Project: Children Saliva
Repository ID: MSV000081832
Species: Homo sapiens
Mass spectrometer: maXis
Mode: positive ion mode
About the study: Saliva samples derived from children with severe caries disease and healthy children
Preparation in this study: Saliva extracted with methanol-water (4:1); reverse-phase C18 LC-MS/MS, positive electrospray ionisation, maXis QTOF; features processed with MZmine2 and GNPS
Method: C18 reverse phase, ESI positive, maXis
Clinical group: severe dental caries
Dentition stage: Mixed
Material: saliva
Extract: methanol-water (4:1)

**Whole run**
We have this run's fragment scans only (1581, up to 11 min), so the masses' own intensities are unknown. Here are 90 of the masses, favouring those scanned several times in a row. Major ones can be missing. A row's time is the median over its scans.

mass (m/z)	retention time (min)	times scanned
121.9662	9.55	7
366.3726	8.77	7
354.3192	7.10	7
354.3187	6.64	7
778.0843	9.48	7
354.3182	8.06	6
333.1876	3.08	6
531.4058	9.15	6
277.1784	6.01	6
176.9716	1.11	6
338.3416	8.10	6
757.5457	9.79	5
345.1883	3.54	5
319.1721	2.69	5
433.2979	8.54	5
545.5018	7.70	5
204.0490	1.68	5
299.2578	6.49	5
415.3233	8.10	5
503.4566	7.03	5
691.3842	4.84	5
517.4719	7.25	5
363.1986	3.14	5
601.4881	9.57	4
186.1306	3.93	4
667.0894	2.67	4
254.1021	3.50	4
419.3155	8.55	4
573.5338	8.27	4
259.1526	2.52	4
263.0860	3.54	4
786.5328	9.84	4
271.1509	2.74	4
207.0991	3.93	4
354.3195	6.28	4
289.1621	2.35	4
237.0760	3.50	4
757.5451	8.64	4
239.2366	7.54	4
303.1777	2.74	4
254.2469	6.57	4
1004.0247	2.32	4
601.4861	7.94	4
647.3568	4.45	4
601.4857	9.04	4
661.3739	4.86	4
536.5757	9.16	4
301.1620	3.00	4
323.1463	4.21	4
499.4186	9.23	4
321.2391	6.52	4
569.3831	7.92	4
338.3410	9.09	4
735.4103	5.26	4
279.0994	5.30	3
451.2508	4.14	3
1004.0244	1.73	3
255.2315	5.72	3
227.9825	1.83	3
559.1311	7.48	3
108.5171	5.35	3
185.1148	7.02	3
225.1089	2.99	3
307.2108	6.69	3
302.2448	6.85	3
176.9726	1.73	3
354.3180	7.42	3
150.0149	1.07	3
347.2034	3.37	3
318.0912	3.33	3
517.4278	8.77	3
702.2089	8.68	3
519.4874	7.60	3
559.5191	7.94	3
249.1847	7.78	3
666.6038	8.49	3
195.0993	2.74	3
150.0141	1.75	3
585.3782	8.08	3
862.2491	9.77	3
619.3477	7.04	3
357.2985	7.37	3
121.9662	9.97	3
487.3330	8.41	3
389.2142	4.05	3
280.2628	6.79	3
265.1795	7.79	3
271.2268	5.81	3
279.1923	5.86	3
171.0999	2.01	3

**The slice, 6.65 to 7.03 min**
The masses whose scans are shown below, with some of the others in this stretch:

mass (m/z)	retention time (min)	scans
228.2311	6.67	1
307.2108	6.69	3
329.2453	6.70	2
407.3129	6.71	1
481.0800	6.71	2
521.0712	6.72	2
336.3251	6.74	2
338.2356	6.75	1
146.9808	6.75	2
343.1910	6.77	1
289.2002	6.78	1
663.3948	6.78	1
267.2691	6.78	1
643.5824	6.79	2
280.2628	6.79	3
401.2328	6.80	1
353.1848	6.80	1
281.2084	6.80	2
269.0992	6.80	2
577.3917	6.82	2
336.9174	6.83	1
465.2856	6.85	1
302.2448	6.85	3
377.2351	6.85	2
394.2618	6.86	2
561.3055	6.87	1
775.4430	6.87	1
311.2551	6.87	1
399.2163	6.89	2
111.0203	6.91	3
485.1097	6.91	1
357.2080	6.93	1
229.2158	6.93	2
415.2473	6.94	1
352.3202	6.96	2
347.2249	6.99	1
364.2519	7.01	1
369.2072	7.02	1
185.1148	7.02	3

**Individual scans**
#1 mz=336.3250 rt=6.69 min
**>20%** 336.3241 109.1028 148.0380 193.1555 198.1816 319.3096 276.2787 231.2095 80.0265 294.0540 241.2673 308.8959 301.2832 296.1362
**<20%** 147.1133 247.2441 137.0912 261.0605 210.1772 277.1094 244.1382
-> Ion formula probably C22H42NO+. A better scan would help confirm this. Much of the strong signal is not assigned to this ion.

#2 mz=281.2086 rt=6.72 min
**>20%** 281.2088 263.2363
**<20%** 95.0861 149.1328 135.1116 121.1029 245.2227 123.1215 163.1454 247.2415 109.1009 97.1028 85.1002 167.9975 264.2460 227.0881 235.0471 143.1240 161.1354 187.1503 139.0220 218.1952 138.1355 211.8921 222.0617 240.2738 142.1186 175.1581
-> Ion formula probably C15H30NaO3+. This ion alone may not settle the call.

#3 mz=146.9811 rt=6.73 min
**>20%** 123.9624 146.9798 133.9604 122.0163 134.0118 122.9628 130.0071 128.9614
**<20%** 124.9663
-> Likely inorganic or metal-containing ion. A better scan would help confirm this. (p = 0.53)

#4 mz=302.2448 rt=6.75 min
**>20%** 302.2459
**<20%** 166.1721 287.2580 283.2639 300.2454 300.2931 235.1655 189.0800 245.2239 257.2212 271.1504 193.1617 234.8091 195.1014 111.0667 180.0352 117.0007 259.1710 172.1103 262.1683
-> Ion formula C18H33NNaO+; adduct and structure open. This ion alone may not settle the call.

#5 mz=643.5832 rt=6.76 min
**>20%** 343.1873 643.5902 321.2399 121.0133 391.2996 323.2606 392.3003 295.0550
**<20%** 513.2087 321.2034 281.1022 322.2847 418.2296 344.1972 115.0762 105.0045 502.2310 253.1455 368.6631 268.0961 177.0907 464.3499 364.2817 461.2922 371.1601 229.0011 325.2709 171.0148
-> By mass alone: 115.0762 C6H11O2+.

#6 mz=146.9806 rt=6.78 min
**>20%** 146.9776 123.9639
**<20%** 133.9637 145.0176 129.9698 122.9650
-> Likely inorganic or metal-containing ion. A better scan would help confirm this. (p = 0.71)

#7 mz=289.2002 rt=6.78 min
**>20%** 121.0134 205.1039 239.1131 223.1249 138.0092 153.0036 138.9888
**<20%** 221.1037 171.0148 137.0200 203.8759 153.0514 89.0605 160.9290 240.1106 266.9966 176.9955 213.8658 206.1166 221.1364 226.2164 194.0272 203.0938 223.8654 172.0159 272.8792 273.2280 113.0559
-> Losses from the precursor: C5H8 to 221.1364. By mass alone: 89.0605 C4H9O2+. Commonly read as 89.0605 (polyethylene glycol unit), though other structures fit.

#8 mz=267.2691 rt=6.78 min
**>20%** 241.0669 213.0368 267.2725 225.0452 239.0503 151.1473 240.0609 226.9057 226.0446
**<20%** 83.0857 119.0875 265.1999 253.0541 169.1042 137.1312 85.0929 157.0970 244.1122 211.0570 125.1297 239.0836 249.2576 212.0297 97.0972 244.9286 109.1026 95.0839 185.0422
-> Ion formula probably C18H35O+. Much of the strong signal is not assigned to this ion.

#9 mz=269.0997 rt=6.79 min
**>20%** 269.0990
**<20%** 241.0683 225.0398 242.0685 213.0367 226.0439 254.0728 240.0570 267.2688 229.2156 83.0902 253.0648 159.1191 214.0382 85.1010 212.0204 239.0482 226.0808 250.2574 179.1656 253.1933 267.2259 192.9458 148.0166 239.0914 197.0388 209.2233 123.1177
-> [M+H]+ of C17H16OS; a weak lead is 2,4-Diethyl-thioxanthen-9-one, CCc1cc(CC)c2sc3ccccc3c(=O)c2c1 or something close to it. (p = 0.58). Class: Benzothiophenes.
Structure candidates for C17H16OS [M+H]+, most likely first:
  2,4-Diethyl-thioxanthen-9-one, CCc1cc(CC)c2sc3ccccc3c(=O)c2c1 (0.31)
  3,4-diethylthioxanthen-9-one, CCc1ccc2c(=O)c3ccccc3sc2c1CC (0.08)
  1,4-diethylthioxanthen-9-one, CCc1ccc(CC)c2c(=O)c3ccccc3sc12 (0.06)
  1,2-diethylthioxanthen-9-one, CCc1ccc2sc3ccccc3c(=O)c2c1CC (0.04)
  2,3-diethylthioxanthen-9-one, CCc1cc2sc3ccccc3c(=O)c2cc1CC (0.04)
  none of these (0.47)
Peaks:
  269.0990 C17H17OS+ (precursor)
  241.0683 C15H13OS+
  213.0367 C13H9OS+

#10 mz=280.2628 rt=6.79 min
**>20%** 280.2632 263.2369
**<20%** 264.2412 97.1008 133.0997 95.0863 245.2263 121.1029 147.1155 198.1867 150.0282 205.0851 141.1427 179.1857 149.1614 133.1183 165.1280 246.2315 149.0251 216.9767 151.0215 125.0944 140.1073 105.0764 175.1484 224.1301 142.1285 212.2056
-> Tentatively the lipid FA 18:2 amide (C18H33NO, [M+H]+).

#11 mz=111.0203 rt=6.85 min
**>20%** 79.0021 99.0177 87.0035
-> Ion formula probably C2H8O3P+. A better scan would help confirm this. Much of the strong signal is not assigned to this ion.

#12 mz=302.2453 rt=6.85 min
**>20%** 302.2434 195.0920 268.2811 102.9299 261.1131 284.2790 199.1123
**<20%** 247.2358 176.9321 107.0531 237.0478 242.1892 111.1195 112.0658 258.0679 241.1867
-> Comes out with scan 10, and together they fit one molecule, C18H33NO, as [M+H]+ there and [M+Na]+ here. So this ion is probably C18H33NNaO+.

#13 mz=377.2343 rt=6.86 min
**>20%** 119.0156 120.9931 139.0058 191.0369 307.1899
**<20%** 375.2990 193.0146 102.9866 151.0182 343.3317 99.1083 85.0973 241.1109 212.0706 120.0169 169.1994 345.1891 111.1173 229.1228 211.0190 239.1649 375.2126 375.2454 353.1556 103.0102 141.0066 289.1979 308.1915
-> Likely formula C19H36O5S ([M+H]+, ion C19H37O5S+). (p = 0.71).
Peaks:
  241.1109 C9H21O5S+
  239.1649 C14H23O3+
  191.0369 C7H11O4S+
  139.0058 C3H7O4S+
  119.0156 C4H7O2S+
  111.1173 C8H15+

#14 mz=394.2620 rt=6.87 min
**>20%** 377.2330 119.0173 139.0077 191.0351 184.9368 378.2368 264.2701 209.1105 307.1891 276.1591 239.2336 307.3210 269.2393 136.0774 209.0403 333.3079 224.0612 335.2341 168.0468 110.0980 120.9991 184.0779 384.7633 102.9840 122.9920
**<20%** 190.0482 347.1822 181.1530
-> Comes out with scan 13, and the two masses fit one molecule, C19H36O5S, as [M+H]+ there and [M+NH4]+ here. That would make the ion C19H40NO5S+.

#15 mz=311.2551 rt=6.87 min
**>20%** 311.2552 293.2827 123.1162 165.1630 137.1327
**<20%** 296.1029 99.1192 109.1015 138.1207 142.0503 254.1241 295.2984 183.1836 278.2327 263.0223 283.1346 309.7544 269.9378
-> By mass alone: 109.1015 C8H13+.

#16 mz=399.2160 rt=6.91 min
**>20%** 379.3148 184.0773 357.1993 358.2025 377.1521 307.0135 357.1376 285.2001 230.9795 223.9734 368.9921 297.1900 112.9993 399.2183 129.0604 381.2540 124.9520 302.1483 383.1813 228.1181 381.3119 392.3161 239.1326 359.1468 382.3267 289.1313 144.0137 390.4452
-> Appears at about the same time as scan 13, and together they fit one molecule, C19H36O5S, as [M+H]+ there and [M+Na]+ here. So this ion is probably C19H36NaO5S+.

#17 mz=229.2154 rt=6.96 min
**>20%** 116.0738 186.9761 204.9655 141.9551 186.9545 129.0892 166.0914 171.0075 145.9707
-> Ion formula C14H29O2+; adduct and structure open. A better scan would help confirm this.

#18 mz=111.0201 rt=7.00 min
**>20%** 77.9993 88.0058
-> Ion formula probably C2H8O3P+. A better scan would help confirm this.

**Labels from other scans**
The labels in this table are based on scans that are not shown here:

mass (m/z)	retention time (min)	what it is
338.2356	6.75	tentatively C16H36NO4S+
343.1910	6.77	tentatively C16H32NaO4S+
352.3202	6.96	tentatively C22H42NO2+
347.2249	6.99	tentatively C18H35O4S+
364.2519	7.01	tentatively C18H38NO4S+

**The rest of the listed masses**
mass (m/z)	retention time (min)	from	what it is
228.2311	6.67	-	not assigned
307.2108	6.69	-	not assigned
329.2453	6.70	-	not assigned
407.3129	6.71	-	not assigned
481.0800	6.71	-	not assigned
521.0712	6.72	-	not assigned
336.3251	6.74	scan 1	tentatively C22H42NO+ (the spectrum may be mixed)
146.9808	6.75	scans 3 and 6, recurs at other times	probably an inorganic or metal-containing ion (perhaps background, or a peak's tail)
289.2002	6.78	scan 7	not assigned
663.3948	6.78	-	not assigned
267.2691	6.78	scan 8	tentatively C18H35O+ (the spectrum may be mixed)
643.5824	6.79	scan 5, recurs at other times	not assigned (perhaps background, or a peak's tail)
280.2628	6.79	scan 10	tentatively FA 18:2 amide, C18H33NO [M+H]+
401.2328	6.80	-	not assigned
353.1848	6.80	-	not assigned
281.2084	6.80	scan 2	tentatively C15H30NaO3+
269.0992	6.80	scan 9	tentatively 2,4-Diethyl-thioxanthen-9-one or an isomer, C17H16OS [M+H]+, usually a lab contaminant
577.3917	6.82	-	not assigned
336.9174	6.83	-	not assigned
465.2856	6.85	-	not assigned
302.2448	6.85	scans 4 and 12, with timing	probably [M+Na]+ of the molecule that gives 280.2628 (tentatively FA 18:2 amide)
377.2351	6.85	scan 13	probably C19H36O5S [M+H]+
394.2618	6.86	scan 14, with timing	probably [M+NH4]+ of the molecule that gives 377.2351 (C19H36O5S)
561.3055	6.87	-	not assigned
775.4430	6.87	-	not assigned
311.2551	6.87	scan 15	not assigned
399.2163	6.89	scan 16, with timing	probably [M+Na]+ of the molecule that gives 377.2351 (C19H36O5S)
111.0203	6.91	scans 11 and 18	tentatively C2H8O3P+ (the spectrum may be mixed)
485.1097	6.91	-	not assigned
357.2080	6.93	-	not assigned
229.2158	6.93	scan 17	probably C14H29O2+
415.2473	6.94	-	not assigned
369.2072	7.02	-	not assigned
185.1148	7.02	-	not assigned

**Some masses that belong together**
- At 6.79 min, 2 masses probably come from one molecule, tentatively FA 18:2 amide (C18H33NO): 280.2628 [M+H]+ and 302.2448 [M+Na]+.
- At 6.85 min, 3 masses probably come from one molecule, C19H36O5S: 377.2351 [M+H]+, 399.2163 [M+Na]+ and 394.2618 [M+NH4]+.